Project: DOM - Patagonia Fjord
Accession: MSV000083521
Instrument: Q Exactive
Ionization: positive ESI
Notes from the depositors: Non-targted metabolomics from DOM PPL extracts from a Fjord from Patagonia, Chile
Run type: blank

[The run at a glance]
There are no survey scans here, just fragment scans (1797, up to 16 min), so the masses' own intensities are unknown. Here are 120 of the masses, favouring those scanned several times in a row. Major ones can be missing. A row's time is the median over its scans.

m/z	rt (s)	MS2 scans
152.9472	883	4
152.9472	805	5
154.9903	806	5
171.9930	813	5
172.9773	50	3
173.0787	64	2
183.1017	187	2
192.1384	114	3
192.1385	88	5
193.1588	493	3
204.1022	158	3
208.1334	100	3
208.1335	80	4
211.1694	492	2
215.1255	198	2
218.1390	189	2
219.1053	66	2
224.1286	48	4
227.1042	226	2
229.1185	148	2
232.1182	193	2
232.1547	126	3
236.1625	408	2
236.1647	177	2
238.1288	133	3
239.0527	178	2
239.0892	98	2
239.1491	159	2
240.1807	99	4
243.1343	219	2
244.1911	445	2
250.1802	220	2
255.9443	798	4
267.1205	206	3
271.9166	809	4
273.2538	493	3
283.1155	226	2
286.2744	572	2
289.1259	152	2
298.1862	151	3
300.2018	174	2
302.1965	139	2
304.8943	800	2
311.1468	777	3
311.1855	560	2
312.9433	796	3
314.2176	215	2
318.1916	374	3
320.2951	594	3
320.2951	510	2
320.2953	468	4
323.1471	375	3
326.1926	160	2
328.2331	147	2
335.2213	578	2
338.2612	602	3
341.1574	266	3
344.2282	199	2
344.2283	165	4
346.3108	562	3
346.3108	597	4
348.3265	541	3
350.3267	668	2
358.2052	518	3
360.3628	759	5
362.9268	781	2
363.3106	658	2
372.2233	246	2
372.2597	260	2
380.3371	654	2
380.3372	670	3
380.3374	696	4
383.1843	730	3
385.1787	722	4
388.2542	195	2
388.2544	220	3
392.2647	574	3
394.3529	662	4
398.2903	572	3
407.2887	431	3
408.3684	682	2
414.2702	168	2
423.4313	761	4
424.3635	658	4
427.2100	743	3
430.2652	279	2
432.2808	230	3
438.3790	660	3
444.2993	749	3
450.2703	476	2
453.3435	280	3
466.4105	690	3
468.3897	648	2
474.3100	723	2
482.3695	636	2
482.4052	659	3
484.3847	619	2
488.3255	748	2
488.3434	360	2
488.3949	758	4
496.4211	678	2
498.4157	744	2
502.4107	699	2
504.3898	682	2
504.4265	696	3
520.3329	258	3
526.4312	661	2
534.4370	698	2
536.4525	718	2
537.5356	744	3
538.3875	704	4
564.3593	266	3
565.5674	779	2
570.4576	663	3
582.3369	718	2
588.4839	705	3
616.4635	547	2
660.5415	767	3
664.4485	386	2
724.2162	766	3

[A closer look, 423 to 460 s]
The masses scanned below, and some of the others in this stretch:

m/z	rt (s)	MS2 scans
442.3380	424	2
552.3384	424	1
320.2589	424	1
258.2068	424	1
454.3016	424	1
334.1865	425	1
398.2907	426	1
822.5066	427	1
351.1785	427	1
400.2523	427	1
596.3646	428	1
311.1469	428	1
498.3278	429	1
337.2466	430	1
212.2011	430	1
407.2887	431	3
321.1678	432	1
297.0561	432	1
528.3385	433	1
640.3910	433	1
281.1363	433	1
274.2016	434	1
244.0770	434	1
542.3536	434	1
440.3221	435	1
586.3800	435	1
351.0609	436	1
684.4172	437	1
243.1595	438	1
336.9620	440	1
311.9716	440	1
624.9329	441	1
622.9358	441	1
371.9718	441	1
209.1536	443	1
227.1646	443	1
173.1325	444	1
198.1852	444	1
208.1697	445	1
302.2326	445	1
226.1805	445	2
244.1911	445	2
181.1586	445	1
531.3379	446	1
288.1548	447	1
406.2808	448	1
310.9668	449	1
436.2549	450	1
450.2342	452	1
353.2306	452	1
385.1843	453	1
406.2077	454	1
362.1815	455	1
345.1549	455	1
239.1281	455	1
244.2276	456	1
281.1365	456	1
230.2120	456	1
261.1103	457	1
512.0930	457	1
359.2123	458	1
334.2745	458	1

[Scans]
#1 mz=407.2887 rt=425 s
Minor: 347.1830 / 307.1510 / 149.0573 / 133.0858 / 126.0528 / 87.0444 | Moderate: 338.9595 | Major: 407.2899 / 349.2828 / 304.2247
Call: Small ions: 133.0858 C6H13O3+, 87.0444 C4H7O2+.

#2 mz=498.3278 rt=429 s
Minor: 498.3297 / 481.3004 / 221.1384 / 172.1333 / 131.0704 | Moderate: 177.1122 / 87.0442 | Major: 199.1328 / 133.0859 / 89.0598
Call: Tentative formulas, best first: C23H48NO10+ 0.81. If C23H48NO10+: assigned ions: 481.3004 C23H45O10+, 221.1384 C10H21O5+, 199.1328 C11H19O3+, 177.1122 C8H17O4+, 172.1333 C9H18NO2+, 133.0859 C6H13O3+, 131.0704 C6H11O3+, 89.0598 C4H9O2+, 87.0442 C4H7O2+.

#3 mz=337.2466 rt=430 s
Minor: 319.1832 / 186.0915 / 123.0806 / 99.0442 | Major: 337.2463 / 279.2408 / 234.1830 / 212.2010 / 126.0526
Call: Likely 2-[3-(decanoylamino)propyl-dimethylazaniumyl]acetate, CCCCCCCCCC(=O)NCCC[N+](C)(C)CC(=O)[O-] (C17H34N2O3, [M+Na]+). Estimated probability 0.71.
Peaks: 337.2463 precursor; 279.2408 C15H32N2NaO+ (*[N+](C)(C)CCCNC(=O)CCCCCCCCC); 234.1830 C13H25NNaO+; 212.2010 C13H26NO+ (*CCCNC(=O)CCCCCCCCC); 126.0526 C4H9NNaO2+; 123.0806 C8H11O+; 99.0442 C5H7O2+
Structure candidates for C17H34N2O3 [M+Na]+, most likely first: 2-[3-(decanoylamino)propyl-dimethylazaniumyl]acetate, CCCCCCCCCC(=O)NCCC[N+](C)(C)CC(=O)[O-] 0.71; not listed 0.29

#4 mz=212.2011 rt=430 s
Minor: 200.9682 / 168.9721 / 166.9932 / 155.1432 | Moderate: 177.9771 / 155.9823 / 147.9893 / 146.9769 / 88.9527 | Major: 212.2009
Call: Small ions: 155.1432 C10H19O+.

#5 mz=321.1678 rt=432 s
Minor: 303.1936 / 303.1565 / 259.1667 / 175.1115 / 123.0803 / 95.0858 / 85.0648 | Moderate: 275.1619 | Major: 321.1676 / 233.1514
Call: C16H26NaO5+; most likely C16H26O5 as [M+Na]+. No structure assigned. Estimated probability 0.93.
Peaks: 321.1676 precursor; 303.1565 C16H24NaO4+; 275.1619 C15H24NaO3+; 259.1667 C15H24NaO2+; 233.1514 C13H22NaO2+; 175.1115 C12H15O+; 123.0803 C8H11O+; 95.0858 C7H11+; 85.0648 C5H9O+
Structure candidates for C16H26O5 [M+Na]+, most likely first: CC1CCC2(C)C(C)C(O)OC3OC4(C)CCC1C32OO4 0.13; CC1CCC2C(C)C(O)OC3OC4(C)CCC1C32COO4 0.07; CC1CCC2C(C)C(O)OC3OC4(C)CCCC1C32OO4 0.03; not listed 0.77

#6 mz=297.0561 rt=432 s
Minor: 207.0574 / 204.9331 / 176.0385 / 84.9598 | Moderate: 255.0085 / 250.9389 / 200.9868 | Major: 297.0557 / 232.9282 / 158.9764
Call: Composition C14H15Cl2N2O+; not identified further. Estimated probability 1.00. Likely class: Benzene and substituted derivatives.
Peaks: 297.0557 precursor; 255.0085 C11H9Cl2N2O+; 207.0574 C12H12ClO+; 200.9868 C9H7Cl2O+; 176.0385 C11H9Cl+•; 158.9764 C7H5Cl2+; 84.9598 CH3Cl2+

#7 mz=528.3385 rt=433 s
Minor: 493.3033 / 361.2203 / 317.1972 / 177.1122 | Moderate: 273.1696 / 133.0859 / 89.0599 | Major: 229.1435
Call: C24H50NO11+; most likely C24H46O11 as [M+NH4]+. No structure assigned. Estimated probability 0.93.
Peaks: 273.1696 C14H25O5+; 229.1435 C12H21O4+; 177.1122 C8H17O4+; 133.0859 C6H13O3+; 89.0599 C4H9O2+

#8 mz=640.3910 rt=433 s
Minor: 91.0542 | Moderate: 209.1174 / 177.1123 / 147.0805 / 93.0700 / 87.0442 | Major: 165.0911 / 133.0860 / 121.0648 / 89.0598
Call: Likely OCCOCCOCCOCCOCCOCCOCCOCCOCCOCCOCCOCCOc1ccccc1 (C30H54O13, [M+NH4]+). Estimated probability 0.75. Likely class: Phenol ethers.
Peaks: 209.1174 C12H17O3+ (*CCOCCOCCOc1ccccc1); 177.1123 C8H17O4+ (*CCOCCOCCOCCO); 165.0911 C10H13O2+ (*CCOCCOc1ccccc1); 147.0805 C10H11O+; 133.0860 C6H13O3+ (*CCOCCOCCO); 121.0648 C8H9O+ (*CCOc1ccccc1); 93.0700 C7H9+; 91.0542 C7H7+; 89.0598 C4H9O2+ (*CCOCCO); 87.0442 C4H7O2+
Structure candidates for C30H54O13 [M+NH4]+, most likely first: OCCOCCOCCOCCOCCOCCOCCOCCOCCOCCOCCOCCOc1ccccc1 0.75; not listed 0.25

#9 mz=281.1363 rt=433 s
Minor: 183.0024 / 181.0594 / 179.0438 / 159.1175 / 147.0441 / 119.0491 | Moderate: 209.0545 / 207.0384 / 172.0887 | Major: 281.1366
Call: Ion formula probably C13H22NaO5+. This ion alone may not settle the call. Estimated probability 0.86.
Peaks: 281.1366 precursor; 172.0887 C12H12O+•; 159.1175 C12H15+; 147.0441 C9H7O2+; 119.0491 C8H7O+

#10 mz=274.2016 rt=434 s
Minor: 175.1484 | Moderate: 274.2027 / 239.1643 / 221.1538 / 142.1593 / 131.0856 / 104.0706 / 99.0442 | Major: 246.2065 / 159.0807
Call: Composition C14H28NO4+; not identified further. Estimated probability 0.96.
Peaks: 274.2027 precursor; 246.2065 C13H28NO3+; 239.1643 C14H23O3+; 221.1538 C14H21O2+; 175.1484 C13H19+; 142.1593 C9H20N+; 131.0856 C10H11+; 104.0706 C4H10NO2+; 99.0442 C5H7O2+

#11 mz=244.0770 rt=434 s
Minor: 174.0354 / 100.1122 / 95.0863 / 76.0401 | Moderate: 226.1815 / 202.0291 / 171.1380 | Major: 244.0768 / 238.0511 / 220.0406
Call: Ion formula probably C14H11FNO2+.

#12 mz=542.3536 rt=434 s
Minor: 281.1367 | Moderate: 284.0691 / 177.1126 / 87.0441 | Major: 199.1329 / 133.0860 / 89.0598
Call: C25H52NO11+; most likely C25H48O11 as [M+NH4]+. No structure assigned. Estimated probability 0.72.
Peaks: 199.1329 C11H19O3+; 177.1126 C8H17O4+; 133.0860 C6H13O3+; 89.0598 C4H9O2+; 87.0441 C4H7O2+

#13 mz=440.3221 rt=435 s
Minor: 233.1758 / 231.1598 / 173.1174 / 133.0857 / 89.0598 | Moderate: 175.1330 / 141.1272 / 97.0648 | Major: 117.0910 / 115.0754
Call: C21H46NO8+; most likely C21H42O8 as [M+NH4]+. No structure assigned. Estimated probability 0.96. Likely class: Organooxygen compounds.
Peaks: 233.1758 C12H25O4+; 231.1598 C12H23O4+; 175.1330 C9H19O3+; 173.1174 C9H17O3+; 141.1272 C9H17O+; 133.0857 C6H13O3+; 117.0910 C6H13O2+; 115.0754 C6H11O2+; 97.0648 C6H9O+; 89.0598 C4H9O2+
Structure candidates for C21H42O8 [M+NH4]+, most likely first: CC(O)COC(C)COC(C)COC(C)COC(C)COC(C)COCC1CO1 (in silico) 0.13; not listed 0.87

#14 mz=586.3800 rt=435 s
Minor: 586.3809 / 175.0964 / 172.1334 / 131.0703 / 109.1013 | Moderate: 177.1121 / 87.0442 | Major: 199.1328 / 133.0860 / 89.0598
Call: C27H56NO12+; most likely C27H52O12 as [M+NH4]+. No structure assigned. Estimated probability 0.76.
Peaks: 586.3809 precursor; 199.1328 C11H19O3+; 177.1121 C8H17O4+; 175.0964 C8H15O4+; 172.1334 C9H18NO2+; 133.0860 C6H13O3+; 131.0703 C6H11O3+; 109.1013 C8H13+; 89.0598 C4H9O2+; 87.0442 C4H7O2+

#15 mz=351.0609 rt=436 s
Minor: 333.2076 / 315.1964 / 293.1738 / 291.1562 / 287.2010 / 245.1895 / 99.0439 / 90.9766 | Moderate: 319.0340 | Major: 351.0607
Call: Mass differences fit CH4O to 319.0340. Small ions: 99.0439 C5H7O2+.

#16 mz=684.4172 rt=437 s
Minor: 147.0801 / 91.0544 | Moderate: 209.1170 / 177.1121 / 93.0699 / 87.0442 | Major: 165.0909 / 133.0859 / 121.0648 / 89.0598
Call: [M+NH4]+ of C32H58O14; best candidate, uncertain: OCCOCCOCCOCCOCCOCCOCCOCCOCCOCCOCCOCCOCCOc1ccccc1. Estimated probability 0.61. Likely class: Phenol ethers.
Peaks: 209.1170 C12H17O3+; 177.1121 C8H17O4+; 165.0909 C10H13O2+; 147.0801 C10H11O+; 133.0859 C6H13O3+; 121.0648 C8H9O+; 93.0699 C7H9+; 91.0544 C7H7+; 89.0598 C4H9O2+; 87.0442 C4H7O2+
Structure candidates for C32H58O14 [M+NH4]+, most likely first: OCCOCCOCCOCCOCCOCCOCCOCCOCCOCCOCCOCCOCCOc1ccccc1 0.61; not listed 0.39

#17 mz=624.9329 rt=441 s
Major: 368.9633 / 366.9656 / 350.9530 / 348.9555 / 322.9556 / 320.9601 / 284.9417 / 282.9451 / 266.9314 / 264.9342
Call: Likely inorganic or metal-containing ion. Estimated probability 0.65.

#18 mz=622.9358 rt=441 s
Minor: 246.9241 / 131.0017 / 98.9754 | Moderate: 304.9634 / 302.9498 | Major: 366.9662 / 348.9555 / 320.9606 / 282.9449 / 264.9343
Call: Likely inorganic or metal-containing ion. Estimated probability 0.65.

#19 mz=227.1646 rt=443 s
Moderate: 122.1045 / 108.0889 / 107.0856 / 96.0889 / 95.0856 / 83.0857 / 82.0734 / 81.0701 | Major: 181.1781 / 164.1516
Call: C13H23O3+; most likely C13H22O3 as [M+H]+. No structure assigned. Some main peaks are unassigned, so the spectrum may be mixed.

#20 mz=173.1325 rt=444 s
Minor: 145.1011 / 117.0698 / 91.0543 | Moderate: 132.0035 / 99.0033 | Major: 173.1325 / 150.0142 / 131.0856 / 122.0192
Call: Composition C13H17+; not identified further. Some main peaks are unassigned, so the spectrum may be mixed.

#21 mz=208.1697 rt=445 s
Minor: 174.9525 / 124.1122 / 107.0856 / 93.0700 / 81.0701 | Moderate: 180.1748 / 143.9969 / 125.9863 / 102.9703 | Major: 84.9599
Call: Ion formula probably C13H22NO+. Some main peaks are unassigned, so the spectrum may be mixed.

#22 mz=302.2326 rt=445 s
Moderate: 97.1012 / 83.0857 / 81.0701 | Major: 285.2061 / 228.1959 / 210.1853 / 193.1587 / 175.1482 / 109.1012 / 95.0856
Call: Composition C16H32NO4+; not identified further. Estimated probability 0.93.
Peaks: 285.2061 C16H29O4+; 228.1959 C13H26NO2+; 210.1853 C13H24NO+; 193.1587 C13H21O+; 175.1482 C13H19+; 109.1012 C8H13+; 97.1012 C7H13+; 95.0856 C7H11+; 83.0857 C6H11+; 81.0701 C6H9+

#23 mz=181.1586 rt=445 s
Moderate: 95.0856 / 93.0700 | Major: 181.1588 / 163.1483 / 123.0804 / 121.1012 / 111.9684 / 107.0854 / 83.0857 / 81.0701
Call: Composition C12H21O+; not identified further. Estimated probability 1.00.
Peaks: 181.1588 precursor; 163.1483 C12H19+; 123.0804 C8H11O+; 121.1012 C9H13+; 107.0854 C8H11+; 95.0856 C7H11+; 93.0700 C7H9+; 83.0857 C6H11+; 81.0701 C6H9+

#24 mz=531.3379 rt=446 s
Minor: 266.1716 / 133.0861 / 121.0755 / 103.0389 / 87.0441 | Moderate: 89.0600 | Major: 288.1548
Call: Small ions: 133.0861 C6H13O3+, 121.0755 C7H9N2+, 103.0389 C4H7O3+, 89.0600 C4H9O2+, 87.0441 C4H7O2+. Commonly read as 89.0600 (polyethylene glycol unit), though other structures fit.

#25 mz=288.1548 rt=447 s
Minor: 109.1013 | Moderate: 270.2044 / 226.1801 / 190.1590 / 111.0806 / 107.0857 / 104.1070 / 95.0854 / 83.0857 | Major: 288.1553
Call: Small ions: 111.0806 C7H11O+, 109.1013 C8H13+, 107.0857 C8H11+, 104.1070 C5H14NO+, 95.0854 C7H11+, 83.0857 C6H11+. Commonly read as 104.1070 (choline), though other structures fit.

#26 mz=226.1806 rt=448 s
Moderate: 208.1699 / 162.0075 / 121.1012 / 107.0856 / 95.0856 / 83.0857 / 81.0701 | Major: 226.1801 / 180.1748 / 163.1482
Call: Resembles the [M+H-H2O]+ spectrum of Brassylic acid (O=C(O)CCCCCCCCCCCC(=O)O, m/z 227.1642); the precursor differs by +HN -O. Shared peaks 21, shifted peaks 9. Ion formula C13H24NO2+. The link is tentative.
Peaks: 226.1801 precursor; 208.1699 C13H22NO+; 180.1748 C12H22N+; 163.1482 C12H19+; 121.1012 C9H13+; 107.0856 C8H11+; 95.0856 C7H11+; 83.0857 C6H11+; 81.0701 C6H9+

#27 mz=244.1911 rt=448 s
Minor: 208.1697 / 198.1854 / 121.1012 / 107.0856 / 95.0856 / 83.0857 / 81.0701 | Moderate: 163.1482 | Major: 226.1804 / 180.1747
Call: C13H26NO3+; most likely C13H25NO3 as [M+H]+. No structure assigned. Estimated probability 0.99. Likely class: Fatty Acyls.
Peaks: 226.1804 C13H24NO2+; 208.1697 C13H22NO+; 198.1854 C12H24NO+; 180.1747 C12H22N+; 163.1482 C12H19+; 121.1012 C9H13+; 107.0856 C8H11+; 95.0856 C7H11+; 83.0857 C6H11+; 81.0701 C6H9+
Structure candidates for C13H25NO3 [M+H]+, most likely first: 13-amino-13-oxotridecanoic acid, NC(=O)CCCCCCCCCCCC(=O)O (in silico) 0.21; not listed 0.79

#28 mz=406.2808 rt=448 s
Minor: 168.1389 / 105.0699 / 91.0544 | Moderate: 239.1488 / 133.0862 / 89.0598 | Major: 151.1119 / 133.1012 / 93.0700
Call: C20H40NO7+; most likely C20H36O7 as [M+NH4]+. No structure assigned. Estimated probability 0.74.
Peaks: 239.1488 C10H23O6+; 168.1389 C10H18NO+; 151.1119 C10H15O+; 133.1012 C10H13+; 133.0862 C6H13O3+; 105.0699 C8H9+; 93.0700 C7H9+; 91.0544 C7H7+; 89.0598 C4H9O2+

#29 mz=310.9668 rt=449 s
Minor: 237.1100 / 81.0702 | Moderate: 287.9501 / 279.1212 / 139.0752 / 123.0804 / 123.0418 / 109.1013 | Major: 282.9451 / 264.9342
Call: Likely inorganic or metal-containing ion. This scan alone may not settle the call. Estimated probability 0.78.

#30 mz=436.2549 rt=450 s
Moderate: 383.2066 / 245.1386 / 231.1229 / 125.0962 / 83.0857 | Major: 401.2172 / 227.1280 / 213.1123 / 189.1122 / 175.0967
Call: Ion formula probably C20H38NO9+.
Peaks: 401.2172 C20H33O8+; 383.2066 C20H31O7+; 245.1386 C12H21O5+; 231.1229 C11H19O5+; 227.1280 C12H19O4+; 213.1123 C11H17O4+; 189.1122 C9H17O4+; 175.0967 C8H15O4+; 125.0962 C8H13O+; 83.0857 C6H11+

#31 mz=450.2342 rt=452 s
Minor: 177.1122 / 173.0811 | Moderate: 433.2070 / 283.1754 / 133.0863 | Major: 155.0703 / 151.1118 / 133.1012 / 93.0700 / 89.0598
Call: Ion formula probably C20H36NO10+. Estimated probability 0.85.
Peaks: 433.2070 C20H33O10+; 283.1754 C12H27O7+; 177.1122 C8H17O4+; 173.0811 C8H13O4+; 155.0703 C8H11O3+; 151.1118 C10H15O+; 133.1012 C10H13+; 133.0863 C6H13O3+; 93.0700 C7H9+; 89.0598 C4H9O2+

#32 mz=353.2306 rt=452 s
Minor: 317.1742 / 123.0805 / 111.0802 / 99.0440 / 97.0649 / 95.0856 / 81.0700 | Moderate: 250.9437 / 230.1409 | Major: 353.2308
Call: Small ions: 123.0805 C8H11O+, 111.0802 C7H11O+, 99.0440 C5H7O2+, 97.0649 C6H9O+, 95.0856 C7H11+, 81.0700 C6H9+.

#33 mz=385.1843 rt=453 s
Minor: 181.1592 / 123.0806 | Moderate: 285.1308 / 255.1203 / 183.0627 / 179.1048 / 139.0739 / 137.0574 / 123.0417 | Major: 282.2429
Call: Small ions: 123.0806 C8H11O+.

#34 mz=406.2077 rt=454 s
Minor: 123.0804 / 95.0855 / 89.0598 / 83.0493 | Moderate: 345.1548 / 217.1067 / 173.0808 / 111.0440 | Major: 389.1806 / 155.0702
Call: [M+NH4]+ of C18H28O9; best candidate, uncertain: 1,4,7,14,17-pentaoxacyclotricosane-8,13,18,23-tetrone, O=C1CCCCC(=O)OCCOC(=O)CCCCC(=O)OCCOCCO1. Estimated probability 0.61. Likely class: Carboxylic acids and derivatives.
Peaks: 389.1806 C18H29O9+; 345.1548 C16H25O8+; 217.1067 C10H17O5+; 173.0808 C8H13O4+; 155.0702 C8H11O3+; 123.0804 C8H11O+; 111.0440 C6H7O2+; 95.0855 C7H11+; 89.0598 C4H9O2+; 83.0493 C5H7O+
Structure candidates for C18H28O9 [M+NH4]+, most likely first: 1,4,7,14,17-pentaoxacyclotricosane-8,13,18,23-tetrone, O=C1CCCCC(=O)OCCOC(=O)CCCCC(=O)OCCOCCO1 0.61; not listed 0.39

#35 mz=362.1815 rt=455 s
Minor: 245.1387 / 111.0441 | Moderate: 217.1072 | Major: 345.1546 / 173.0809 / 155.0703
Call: [M+NH4]+ of C16H24O8; best candidate, uncertain: 1,4,11,14-tetraoxacycloicosane-5,10,15,20-tetrone, O=C1CCCCC(=O)OCCOC(=O)CCCCC(=O)OCCO1. Estimated probability 0.54. Likely class: Carboxylic acids and derivatives.
Peaks: 345.1546 C16H25O8+; 245.1387 C12H21O5+; 217.1072 C10H17O5+; 173.0809 C8H13O4+; 155.0703 C8H11O3+; 111.0441 C6H7O2+
Structure candidates for C16H24O8 [M+NH4]+, most likely first: 1,4,11,14-tetraoxacycloicosane-5,10,15,20-tetrone, O=C1CCCCC(=O)OCCOC(=O)CCCCC(=O)OCCO1 0.54; 1,6,11,16-tetraoxacycloicosane-2,5,12,15-tetrone, O=C1CCC(=O)OCCCCOC(=O)CCC(=O)OCCCCO1 0.03; not listed 0.43

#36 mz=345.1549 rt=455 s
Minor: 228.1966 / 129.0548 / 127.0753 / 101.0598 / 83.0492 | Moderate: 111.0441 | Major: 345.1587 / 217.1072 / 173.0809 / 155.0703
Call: Appears at about the same time as scan 35, and the two masses fit one molecule, C16H24O8, as [M+NH4]+ there and [M+H]+ here. Going by this scan only: The ion at 173.0809 would be the monomer if this is a proton-bound dimer. Tentative formulas, best first: C16H25O8+ 0.82. If C16H25O8+: peaks explained: 217.1072 C10H17O5+, 173.0809 C8H13O4+, 155.0703 C8H11O3+, 129.0548 C6H9O3+, 127.0753 C7H11O2+, 111.0441 C6H7O2+, 101.0598 C5H9O2+, 83.0492 C5H7O+.

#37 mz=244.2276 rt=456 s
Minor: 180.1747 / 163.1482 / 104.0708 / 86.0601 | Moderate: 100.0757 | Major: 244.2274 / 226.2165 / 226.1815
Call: C14H30NO2+; most likely C14H29NO2 as [M+H]+. No structure assigned. Estimated probability 0.84.
Peaks: 244.2274 precursor; 226.2165 C14H28NO+; 180.1747 C12H22N+; 163.1482 C12H19+; 104.0708 C4H10NO2+; 100.0757 C5H10NO+; 86.0601 C4H8NO+

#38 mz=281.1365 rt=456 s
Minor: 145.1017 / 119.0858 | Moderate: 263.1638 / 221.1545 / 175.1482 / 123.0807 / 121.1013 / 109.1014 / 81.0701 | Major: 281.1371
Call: Ion formula probably C13H22NaO5+. This spectrum alone may not be enough to confirm it. Estimated probability 0.56.
Peaks: 281.1371 precursor; 145.1017 C11H13+; 123.0807 C8H11O+; 121.1013 C9H13+; 119.0858 C9H11+; 109.1014 C8H13+; 81.0701 C6H9+

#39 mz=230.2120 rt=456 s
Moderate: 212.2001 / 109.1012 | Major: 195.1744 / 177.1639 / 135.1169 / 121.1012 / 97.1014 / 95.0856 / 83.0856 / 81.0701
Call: Composition C13H28NO2+; not identified further. Estimated probability 0.99. Likely class: Fatty Acyls.
Peaks: 212.2001 C13H26NO+; 195.1744 C13H23O+; 177.1639 C13H21+; 135.1169 C10H15+; 121.1012 C9H13+; 109.1012 C8H13+; 97.1014 C7H13+; 95.0856 C7H11+; 83.0856 C6H11+; 81.0701 C6H9+

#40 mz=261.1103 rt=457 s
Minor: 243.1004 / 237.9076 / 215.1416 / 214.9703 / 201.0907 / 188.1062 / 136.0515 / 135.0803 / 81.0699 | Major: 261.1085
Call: C13H18NaO4+; most likely C13H18O4 as [M+Na]+. No structure assigned. This scan alone may not settle the call. Estimated probability 0.70.
Peaks: 261.1085 precursor; 201.0907 C13H13O2+; 136.0515 C8H8O2+•; 135.0803 C9H11O+; 81.0699 C6H9+

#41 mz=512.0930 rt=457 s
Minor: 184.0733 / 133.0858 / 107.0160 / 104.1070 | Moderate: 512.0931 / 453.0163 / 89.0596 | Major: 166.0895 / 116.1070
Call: Small ions: 133.0858 C6H13O3+, 116.1070 C6H14NO+, 104.1070 C5H14NO+, 89.0596 C4H9O2+.

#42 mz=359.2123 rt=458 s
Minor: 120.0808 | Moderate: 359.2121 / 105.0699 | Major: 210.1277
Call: C24H27N2O+; most likely C24H26N2O as [M+H]+. No structure assigned. Estimated probability 1.00. Likely class: Carboxylic acids and derivatives.
Peaks: 359.2121 precursor; 210.1277 C15H16N+; 120.0808 C8H10N+; 105.0699 C8H9+

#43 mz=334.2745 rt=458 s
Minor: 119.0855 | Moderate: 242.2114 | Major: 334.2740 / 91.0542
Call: C21H36NO2+; most likely C21H36NO2 as [M]+. No structure assigned. Estimated probability 0.92. Likely class: Benzene and substituted derivatives.
Peaks: 334.2740 precursor; 242.2114 C14H28NO2+; 119.0855 C9H11+; 91.0542 C7H7+
Structure candidates for C21H36NO2 [M]+, most likely first: C[N+](C)(CCCCCCCCCCCC(=O)O)Cc1ccccc1 (in silico) 0.19; benzyl-(2-decoxy-2-oxoethyl)-dimethylazanium, CCCCCCCCCCOC(=O)C[N+](C)(C)Cc1ccccc1 0.05; not listed 0.76

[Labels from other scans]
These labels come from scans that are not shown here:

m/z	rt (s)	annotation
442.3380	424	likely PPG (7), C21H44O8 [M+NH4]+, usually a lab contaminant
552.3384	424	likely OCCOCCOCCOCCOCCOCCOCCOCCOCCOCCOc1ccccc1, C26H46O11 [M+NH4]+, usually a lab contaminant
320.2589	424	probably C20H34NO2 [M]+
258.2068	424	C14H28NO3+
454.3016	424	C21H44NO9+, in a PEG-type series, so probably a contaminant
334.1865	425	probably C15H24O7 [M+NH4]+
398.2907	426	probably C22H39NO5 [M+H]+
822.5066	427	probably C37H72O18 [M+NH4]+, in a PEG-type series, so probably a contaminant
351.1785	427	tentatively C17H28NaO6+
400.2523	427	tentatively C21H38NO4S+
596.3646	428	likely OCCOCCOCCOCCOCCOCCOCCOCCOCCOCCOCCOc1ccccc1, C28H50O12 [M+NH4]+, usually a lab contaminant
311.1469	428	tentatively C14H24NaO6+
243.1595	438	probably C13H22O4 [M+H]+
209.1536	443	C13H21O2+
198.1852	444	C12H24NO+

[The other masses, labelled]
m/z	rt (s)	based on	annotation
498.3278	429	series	likely a PEG-type polymer or detergent, in a series 44.026 Da apart in neutral mass
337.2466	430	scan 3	likely 2-[3-(decanoylamino)propyl-dimethylazaniumyl]acetate, C17H34N2O3 [M+Na]+, usually a lab contaminant
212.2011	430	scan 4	unassigned
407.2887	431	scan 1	unassigned
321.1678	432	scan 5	probably C16H26O5 [M+Na]+
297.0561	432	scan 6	C14H15Cl2N2O+
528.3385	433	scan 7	probably C24H46O11 [M+NH4]+
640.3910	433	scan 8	likely OCCOCCOCCOCCOCCOCCOCCOCCOCCOCCOCCOCCOc1ccccc1, C30H54O13 [M+NH4]+, usually a lab contaminant
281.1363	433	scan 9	tentatively C13H22NaO5+
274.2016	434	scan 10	C14H28NO4+
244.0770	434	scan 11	tentatively C14H11FNO2+
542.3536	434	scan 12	probably C25H48O11 [M+NH4]+, in a PEG-type series, so probably a contaminant
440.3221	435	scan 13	probably C21H42O8 [M+NH4]+
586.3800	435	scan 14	probably C27H52O12 [M+NH4]+, in a PEG-type series, so probably a contaminant
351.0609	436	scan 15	unassigned
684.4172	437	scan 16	tentatively OCCOCCOCCOCCOCCOCCOCCOCCOCCOCCOCCOCCOCCOc1ccccc1, C32H58O14 [M+NH4]+, usually a lab contaminant
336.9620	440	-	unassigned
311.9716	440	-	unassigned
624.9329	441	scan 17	probably an inorganic or metal-containing ion
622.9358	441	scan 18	probably an inorganic or metal-containing ion
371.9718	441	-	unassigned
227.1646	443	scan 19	probably C13H22O3 [M+H]+ (the spectrum may be mixed)
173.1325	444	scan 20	probably C13H17+ (the spectrum may be mixed)
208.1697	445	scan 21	tentatively C13H22NO+ (the spectrum may be mixed)
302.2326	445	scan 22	C16H32NO4+
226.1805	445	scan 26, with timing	probably [M+H-H2O]+ of the molecule that gives 244.1911 (C13H25NO3)
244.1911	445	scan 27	probably C13H25NO3 [M+H]+
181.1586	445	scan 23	C12H21O+
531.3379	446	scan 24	unassigned
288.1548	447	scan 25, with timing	probably [M+2Na-H]+ of the molecule that gives 244.1911 (C13H25NO3)
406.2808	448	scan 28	probably C20H36O7 [M+NH4]+
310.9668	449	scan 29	probably an inorganic or metal-containing ion
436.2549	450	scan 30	tentatively C20H38NO9+
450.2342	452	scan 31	tentatively C20H36NO10+
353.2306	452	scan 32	unassigned
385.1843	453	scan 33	unassigned
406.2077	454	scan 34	tentatively 1,4,7,14,17-pentaoxacyclotricosane-8,13,18,23-tetrone, C18H28O9 [M+NH4]+, usually a lab contaminant
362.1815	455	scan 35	tentatively 1,4,11,14-tetraoxacycloicosane-5,10,15,20-tetrone, C16H24O8 [M+NH4]+, usually a lab contaminant
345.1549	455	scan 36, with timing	probably [M+H]+ of the molecule that gives 362.1815 (C16H24O8), usually a lab contaminant
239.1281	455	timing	probably [M+H]+ of the molecule that gives 261.1103 (C13H18O4)
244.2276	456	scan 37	probably C14H29NO2 [M+H]+
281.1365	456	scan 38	tentatively C13H22NaO5+
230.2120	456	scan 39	C13H28NO2+
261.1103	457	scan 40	probably C13H18O4 [M+Na]+
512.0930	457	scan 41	unassigned
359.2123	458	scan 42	probably C24H26N2O [M+H]+
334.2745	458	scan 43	probably C21H36NO2 [M]+

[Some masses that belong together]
- At 445 s, 3 masses probably come from one molecule, C13H25NO3: 244.1911 [M+H]+, 226.1805 [M+H-H2O]+ and 288.1548 [M+2Na-H]+.
- At 455 s, 2 masses probably come from one molecule, tentatively 1,4,11,14-tetraoxacycloicosane-5,10,15,20-tetrone (C16H24O8), usually a lab contaminant: 362.1815 [M+NH4]+ and 345.1549 [M+H]+.
- At 457 s, 2 masses probably come from one molecule, C13H18O4: 261.1103 [M+Na]+ and 239.1281 [M+H]+.